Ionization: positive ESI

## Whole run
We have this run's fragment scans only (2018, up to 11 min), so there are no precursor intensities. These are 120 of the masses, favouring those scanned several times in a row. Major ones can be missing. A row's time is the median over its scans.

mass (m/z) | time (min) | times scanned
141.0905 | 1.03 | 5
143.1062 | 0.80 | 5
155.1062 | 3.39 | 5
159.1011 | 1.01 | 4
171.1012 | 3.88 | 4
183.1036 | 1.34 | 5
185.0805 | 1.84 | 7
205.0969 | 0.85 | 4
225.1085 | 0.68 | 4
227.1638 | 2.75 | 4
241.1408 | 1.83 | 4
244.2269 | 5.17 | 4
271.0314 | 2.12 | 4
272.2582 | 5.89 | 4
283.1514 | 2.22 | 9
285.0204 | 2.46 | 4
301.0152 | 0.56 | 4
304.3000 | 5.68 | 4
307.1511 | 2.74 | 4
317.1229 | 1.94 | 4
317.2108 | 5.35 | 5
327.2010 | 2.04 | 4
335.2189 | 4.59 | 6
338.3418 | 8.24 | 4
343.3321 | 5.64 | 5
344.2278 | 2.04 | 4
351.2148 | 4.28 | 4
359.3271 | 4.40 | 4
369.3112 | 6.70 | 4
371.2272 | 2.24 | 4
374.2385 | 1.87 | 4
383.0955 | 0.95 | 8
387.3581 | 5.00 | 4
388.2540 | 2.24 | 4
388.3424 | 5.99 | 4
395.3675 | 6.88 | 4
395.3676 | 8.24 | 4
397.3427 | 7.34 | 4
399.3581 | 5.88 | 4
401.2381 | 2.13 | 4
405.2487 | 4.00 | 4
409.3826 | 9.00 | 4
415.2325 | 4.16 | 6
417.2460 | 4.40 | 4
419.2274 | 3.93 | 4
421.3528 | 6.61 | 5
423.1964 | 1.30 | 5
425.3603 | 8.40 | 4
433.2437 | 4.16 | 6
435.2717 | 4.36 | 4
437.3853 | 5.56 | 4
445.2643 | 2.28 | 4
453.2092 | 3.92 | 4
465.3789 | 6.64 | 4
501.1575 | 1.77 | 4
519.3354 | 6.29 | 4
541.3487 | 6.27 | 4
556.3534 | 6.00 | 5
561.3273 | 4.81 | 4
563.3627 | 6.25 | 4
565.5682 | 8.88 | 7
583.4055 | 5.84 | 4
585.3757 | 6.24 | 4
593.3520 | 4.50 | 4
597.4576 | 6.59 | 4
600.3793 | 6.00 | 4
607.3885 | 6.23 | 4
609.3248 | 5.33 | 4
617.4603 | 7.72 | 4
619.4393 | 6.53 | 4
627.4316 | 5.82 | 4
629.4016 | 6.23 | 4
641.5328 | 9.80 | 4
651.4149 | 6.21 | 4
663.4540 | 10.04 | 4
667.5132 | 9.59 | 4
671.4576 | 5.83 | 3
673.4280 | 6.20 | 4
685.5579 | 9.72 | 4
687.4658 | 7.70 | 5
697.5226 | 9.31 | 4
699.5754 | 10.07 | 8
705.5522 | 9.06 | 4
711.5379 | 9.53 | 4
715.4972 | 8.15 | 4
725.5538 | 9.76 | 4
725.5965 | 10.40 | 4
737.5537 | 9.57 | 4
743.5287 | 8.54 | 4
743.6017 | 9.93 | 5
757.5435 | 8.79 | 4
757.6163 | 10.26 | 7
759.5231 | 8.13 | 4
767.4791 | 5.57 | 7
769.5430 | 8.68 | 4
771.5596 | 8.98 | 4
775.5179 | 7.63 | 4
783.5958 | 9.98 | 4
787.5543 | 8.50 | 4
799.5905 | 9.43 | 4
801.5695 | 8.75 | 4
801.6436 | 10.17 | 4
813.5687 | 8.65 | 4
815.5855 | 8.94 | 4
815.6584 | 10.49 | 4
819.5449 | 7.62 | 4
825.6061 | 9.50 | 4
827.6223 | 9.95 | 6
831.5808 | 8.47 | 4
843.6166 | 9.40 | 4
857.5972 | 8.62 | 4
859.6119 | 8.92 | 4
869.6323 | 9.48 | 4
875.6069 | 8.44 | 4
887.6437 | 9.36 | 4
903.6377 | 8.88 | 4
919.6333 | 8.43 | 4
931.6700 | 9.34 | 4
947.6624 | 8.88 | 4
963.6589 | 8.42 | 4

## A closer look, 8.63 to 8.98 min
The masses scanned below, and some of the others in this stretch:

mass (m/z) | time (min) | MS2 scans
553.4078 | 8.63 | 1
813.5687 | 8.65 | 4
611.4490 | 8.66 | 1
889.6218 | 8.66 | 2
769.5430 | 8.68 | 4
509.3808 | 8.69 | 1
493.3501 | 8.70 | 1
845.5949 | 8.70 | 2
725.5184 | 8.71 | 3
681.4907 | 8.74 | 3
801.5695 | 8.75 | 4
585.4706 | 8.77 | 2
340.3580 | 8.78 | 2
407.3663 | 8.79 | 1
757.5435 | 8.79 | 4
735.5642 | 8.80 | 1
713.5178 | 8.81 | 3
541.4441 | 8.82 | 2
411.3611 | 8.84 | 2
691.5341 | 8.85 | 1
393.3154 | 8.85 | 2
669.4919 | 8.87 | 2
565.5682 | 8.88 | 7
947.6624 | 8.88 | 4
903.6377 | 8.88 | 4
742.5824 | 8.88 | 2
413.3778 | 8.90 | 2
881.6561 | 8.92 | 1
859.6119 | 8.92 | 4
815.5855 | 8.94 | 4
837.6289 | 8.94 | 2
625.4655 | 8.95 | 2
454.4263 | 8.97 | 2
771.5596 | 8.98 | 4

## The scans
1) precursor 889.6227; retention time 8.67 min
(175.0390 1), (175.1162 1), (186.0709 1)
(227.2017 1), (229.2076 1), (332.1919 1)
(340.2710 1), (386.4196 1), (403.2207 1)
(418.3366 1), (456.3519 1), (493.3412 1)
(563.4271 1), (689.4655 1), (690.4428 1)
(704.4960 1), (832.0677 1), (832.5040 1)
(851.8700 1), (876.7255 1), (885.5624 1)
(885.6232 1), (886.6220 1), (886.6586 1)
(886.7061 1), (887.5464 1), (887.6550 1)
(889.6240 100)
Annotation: Best ion formula, uncertain: C46H90NaO14+. A better scan would help confirm this.

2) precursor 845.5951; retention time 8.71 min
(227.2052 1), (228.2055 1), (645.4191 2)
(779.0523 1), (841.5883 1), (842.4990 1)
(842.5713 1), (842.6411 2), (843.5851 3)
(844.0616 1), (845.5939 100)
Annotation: Best ion formula, uncertain: C44H86NaO13+.

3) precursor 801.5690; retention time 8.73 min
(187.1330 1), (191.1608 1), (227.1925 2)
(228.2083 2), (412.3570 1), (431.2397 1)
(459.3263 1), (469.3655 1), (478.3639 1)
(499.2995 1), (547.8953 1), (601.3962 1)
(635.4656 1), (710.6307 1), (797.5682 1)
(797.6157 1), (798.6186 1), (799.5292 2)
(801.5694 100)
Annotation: Best ion formula, uncertain: C42H82NaO12+. A better scan would help confirm this.

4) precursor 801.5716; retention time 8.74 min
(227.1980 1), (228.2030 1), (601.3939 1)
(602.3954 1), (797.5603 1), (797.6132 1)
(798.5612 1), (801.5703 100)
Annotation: Best ion formula, uncertain: C42H82NaO12+. A better scan would help confirm this.

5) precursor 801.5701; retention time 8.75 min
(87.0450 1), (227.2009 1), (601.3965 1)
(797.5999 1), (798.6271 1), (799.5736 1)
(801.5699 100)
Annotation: Best ion formula, uncertain: C42H82NaO12+. A better scan would help confirm this.

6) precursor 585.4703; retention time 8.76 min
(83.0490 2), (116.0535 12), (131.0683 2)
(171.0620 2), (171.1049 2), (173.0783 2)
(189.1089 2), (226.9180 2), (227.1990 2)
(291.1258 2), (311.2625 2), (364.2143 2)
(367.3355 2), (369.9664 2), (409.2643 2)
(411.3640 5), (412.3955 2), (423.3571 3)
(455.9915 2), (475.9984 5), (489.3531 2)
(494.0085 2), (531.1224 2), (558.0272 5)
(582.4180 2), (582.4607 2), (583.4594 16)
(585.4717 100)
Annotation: By mass alone: 83.0490 C5H7O+. Formula: undetermined. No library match.

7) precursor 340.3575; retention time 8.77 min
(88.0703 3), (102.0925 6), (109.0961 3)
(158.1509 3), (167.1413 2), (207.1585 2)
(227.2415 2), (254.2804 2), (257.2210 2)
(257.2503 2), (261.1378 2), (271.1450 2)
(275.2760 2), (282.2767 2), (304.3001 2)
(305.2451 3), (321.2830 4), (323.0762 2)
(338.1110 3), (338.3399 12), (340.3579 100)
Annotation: Best ion formula, uncertain: C22H46NO+.

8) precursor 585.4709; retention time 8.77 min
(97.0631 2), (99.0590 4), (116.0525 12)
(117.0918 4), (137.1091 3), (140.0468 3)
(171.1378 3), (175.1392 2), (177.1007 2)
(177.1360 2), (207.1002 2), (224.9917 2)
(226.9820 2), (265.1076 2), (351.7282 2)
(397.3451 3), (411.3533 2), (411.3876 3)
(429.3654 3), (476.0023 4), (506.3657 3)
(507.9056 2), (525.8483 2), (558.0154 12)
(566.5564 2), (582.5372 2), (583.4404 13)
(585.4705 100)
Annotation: By mass alone: 171.1378 C10H19O2+. Formula: undetermined. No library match.

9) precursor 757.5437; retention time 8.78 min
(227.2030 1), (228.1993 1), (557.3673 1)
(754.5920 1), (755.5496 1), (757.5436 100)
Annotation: Best ion formula, uncertain: C40H78NaO11+. This ion alone may not settle the call.

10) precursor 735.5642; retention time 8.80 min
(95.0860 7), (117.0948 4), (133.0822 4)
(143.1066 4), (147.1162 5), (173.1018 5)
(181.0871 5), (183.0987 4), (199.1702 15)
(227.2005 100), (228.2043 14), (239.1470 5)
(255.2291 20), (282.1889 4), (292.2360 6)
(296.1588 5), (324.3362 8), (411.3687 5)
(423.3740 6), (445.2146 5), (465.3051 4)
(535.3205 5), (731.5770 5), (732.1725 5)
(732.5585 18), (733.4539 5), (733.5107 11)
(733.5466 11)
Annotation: Best ion formula, uncertain: C40H79O11+. A better scan would help confirm this.
Annotated peaks: 95.0860: C7H11+; 143.1066: C8H15O2+; 147.1162: C11H15+; 227.2005: C14H27O2+; 239.1470: C10H23O6+; 465.3051: C23H45O9+
Chance of each structure for C40H78O11 [M+H]+: CCCCCCCCCCCC(=O)OCCOCCOCCOCCOCCOCCOCCOCCOC(=O)CCCCCCCCCCC: 14%; none of these: 86%

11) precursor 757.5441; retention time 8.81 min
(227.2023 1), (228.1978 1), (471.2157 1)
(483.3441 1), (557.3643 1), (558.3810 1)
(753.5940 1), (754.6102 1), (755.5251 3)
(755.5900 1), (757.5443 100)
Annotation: Best ion formula, uncertain: C40H78NaO11+. This ion alone may not settle the call.

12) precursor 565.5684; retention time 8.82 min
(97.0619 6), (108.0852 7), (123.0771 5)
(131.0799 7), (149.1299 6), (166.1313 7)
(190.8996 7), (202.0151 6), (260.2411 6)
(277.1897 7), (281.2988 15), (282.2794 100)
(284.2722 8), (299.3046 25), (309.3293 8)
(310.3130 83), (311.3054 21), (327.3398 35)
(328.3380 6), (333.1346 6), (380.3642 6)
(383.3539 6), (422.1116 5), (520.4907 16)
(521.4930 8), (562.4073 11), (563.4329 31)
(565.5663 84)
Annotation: Composition C36H73N2O2+; not identified further. A better scan would help confirm this.

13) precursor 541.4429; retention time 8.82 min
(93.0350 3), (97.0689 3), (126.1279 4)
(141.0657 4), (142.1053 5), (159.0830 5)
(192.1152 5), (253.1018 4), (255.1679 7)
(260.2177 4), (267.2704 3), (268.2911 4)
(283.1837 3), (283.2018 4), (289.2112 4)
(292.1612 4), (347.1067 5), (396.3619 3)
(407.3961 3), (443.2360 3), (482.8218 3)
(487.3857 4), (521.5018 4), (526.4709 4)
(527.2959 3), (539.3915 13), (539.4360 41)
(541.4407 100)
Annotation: By mass alone: 141.0657 C6H9N2O2+, 126.1279 C8H16N+. Formula: undetermined. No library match.

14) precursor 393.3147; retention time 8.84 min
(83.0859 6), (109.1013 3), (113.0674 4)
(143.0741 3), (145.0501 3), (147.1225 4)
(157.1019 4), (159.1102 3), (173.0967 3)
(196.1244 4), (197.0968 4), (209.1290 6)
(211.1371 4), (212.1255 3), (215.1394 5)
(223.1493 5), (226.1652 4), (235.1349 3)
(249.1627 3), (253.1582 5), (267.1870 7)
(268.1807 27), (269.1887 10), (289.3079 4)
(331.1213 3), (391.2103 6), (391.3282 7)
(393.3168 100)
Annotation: By mass alone: 109.1013 C8H13+, 83.0859 C6H11+. Formula candidates: C28H41O+, score 0.35. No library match.

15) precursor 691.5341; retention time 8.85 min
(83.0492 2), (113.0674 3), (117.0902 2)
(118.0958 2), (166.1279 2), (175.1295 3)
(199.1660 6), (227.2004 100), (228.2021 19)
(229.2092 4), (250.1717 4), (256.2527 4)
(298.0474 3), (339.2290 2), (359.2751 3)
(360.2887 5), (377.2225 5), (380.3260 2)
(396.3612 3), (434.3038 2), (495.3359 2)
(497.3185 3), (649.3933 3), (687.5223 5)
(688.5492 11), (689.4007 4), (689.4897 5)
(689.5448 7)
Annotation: Best ion formula, uncertain: C38H75O10+.
Annotated peaks: 227.2004: C14H27O2+
Chance of each structure for C38H74O10 [M+H]+: CCCCCCCCCCCC(=O)OCCOCCOCCOCCOCCOCCOCCOC(=O)CCCCCCCCCCC: 21%; none of these: 79%

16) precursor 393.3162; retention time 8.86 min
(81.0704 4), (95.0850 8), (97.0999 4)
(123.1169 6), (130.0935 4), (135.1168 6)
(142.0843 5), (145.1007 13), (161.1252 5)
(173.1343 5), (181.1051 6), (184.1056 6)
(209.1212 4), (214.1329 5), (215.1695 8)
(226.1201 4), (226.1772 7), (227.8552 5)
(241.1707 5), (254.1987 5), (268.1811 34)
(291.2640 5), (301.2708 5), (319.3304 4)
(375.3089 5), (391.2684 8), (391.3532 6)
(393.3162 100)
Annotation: By mass alone: 145.1007 C11H13+, 135.1168 C10H15+, 123.1169 C9H15+, 95.0850 C7H11+. Formula: undetermined. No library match.

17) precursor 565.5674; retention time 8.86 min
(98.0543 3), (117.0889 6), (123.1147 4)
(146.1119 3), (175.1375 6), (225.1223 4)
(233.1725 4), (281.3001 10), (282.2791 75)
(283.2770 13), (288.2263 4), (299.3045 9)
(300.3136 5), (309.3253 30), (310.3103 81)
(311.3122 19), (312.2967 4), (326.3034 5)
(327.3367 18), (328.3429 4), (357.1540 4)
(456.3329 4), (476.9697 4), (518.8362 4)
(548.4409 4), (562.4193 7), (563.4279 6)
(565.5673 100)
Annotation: Best ion formula, uncertain: C36H73N2O2+.
Annotated peaks: 282.2791: C18H36NO+; 299.3045: C18H39N2O+; 309.3253: C20H41N2+; 310.3103: C20H40NO+; 326.3034: C20H40NO2+; 327.3367: C20H43N2O+; 565.5673: C36H73N2O2+ precursor
Chance of each structure for C36H72N2O2 [M+H]+: N-[2-(hexadecanoylamino)ethyl]octadecanamide, CCCCCCCCCCCCCCCCCC(=O)NCCNC(=O)CCCCCCCCCCCCCCC: 21%; N-[4-(hexadecanoylamino)butyl]hexadecanamide, CCCCCCCCCCCCCCCC(=O)NCCCCNC(=O)CCCCCCCCCCCCCCC: 16%; none of these: 63%

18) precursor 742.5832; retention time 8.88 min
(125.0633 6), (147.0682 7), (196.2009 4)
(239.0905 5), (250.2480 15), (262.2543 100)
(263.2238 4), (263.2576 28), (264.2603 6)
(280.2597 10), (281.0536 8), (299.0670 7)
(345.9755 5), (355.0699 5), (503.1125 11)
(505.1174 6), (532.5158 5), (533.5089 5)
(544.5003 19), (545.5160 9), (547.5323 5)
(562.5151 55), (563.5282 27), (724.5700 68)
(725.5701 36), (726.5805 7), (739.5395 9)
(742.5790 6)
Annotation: Best ion formula, uncertain: C42H80NO9+. A better scan would help confirm this.

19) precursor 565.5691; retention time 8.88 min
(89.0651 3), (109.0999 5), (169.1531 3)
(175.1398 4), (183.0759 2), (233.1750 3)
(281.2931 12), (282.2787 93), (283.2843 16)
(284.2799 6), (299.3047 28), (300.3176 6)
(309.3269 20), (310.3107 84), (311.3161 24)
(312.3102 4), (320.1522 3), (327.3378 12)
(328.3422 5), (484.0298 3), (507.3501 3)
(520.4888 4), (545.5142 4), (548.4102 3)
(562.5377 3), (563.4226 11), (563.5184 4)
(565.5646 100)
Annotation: [M+H]+ of C36H72N2O2; probably N-[2-(hexadecanoylamino)ethyl]octadecanamide, CCCCCCCCCCCCCCCCCC(=O)NCCNC(=O)CCCCCCCCCCCCCCC or a near isomer.
Annotated peaks: 109.0999: C8H13+; 281.2931: C18H37N2+; 282.2787: C18H36NO+; 299.3047: C18H39N2O+; 310.3107: C20H40NO+; 565.5646: C36H73N2O2+ precursor

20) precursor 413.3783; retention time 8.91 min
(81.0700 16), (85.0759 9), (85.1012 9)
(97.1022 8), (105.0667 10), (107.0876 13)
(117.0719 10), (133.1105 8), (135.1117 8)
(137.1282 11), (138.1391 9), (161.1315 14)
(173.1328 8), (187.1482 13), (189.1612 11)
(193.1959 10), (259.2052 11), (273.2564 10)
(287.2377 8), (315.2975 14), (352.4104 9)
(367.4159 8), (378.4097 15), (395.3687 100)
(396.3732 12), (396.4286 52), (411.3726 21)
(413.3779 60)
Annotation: Best ion formula, uncertain: C29H49O+.

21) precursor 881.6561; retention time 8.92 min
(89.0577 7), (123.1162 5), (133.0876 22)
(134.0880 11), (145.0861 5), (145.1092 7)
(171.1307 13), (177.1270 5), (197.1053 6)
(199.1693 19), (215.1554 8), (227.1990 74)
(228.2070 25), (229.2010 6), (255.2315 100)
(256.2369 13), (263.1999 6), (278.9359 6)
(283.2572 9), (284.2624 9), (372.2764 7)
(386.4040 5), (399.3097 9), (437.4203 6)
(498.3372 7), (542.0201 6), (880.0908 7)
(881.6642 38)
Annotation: By mass alone: 145.0861 C7H13O3+, 123.1162 C9H15+. Formula: undetermined. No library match.

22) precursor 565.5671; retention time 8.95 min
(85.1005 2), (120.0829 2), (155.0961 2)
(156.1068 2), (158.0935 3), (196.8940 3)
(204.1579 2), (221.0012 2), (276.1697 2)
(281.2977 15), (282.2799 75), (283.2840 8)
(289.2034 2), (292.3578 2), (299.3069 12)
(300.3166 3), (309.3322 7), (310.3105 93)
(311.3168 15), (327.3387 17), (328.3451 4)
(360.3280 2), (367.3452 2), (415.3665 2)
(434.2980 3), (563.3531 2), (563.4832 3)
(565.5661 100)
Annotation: Composition C36H73N2O2+; not identified further. A better scan would help confirm this.

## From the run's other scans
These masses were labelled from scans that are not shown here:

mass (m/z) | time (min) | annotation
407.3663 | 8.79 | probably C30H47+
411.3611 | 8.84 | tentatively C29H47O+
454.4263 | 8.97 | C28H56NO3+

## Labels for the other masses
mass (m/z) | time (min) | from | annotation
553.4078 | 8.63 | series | likely an ethoxylated polymer, one of a series 44.026 Da apart in neutral mass
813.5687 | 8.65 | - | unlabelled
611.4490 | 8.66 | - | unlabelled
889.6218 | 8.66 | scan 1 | tentatively C46H90NaO14+, in a PEG-type series, so probably a contaminant
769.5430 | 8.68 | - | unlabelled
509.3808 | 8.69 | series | likely an ethoxylated polymer, one of a series 44.026 Da apart in neutral mass
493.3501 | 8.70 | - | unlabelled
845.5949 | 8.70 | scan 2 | tentatively C44H86NaO13+, in a PEG-type series, so probably a contaminant
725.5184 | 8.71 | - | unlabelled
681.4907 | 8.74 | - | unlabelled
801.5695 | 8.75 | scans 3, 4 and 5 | tentatively C42H82NaO12+, in a PEG-type series, so probably a contaminant
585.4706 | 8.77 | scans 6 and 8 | unlabelled
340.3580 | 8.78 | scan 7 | tentatively C22H46NO+
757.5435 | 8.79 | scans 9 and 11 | tentatively C40H78NaO11+, in a PEG-type series, so probably a contaminant
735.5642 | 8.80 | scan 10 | tentatively C40H79O11+
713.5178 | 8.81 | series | likely an ethoxylated polymer, one of a series 44.026 Da apart in neutral mass
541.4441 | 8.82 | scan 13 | unlabelled
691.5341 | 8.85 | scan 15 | tentatively C38H75O10+
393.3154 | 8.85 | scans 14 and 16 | unlabelled
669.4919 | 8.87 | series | likely an ethoxylated polymer, one of a series 44.026 Da apart in neutral mass
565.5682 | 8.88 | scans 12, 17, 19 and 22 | likely N-[2-(hexadecanoylamino)ethyl]octadecanamide or an isomer, C36H72N2O2 [M+H]+, usually a lab contaminant
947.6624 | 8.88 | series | likely an ethoxylated polymer, one of a series 44.026 Da apart in neutral mass
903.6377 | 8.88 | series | likely an ethoxylated polymer, one of a series 44.026 Da apart in neutral mass
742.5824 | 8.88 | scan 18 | tentatively C42H80NO9+
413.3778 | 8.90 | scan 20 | tentatively C29H49O+
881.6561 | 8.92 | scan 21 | unlabelled
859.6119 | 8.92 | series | likely an ethoxylated polymer, one of a series 44.026 Da apart in neutral mass
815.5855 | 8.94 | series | likely an ethoxylated polymer, one of a series 44.026 Da apart in neutral mass
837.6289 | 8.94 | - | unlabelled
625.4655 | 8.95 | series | likely an ethoxylated polymer, one of a series 44.026 Da apart in neutral mass
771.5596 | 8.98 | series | likely an ethoxylated polymer, one of a series 44.026 Da apart in neutral mass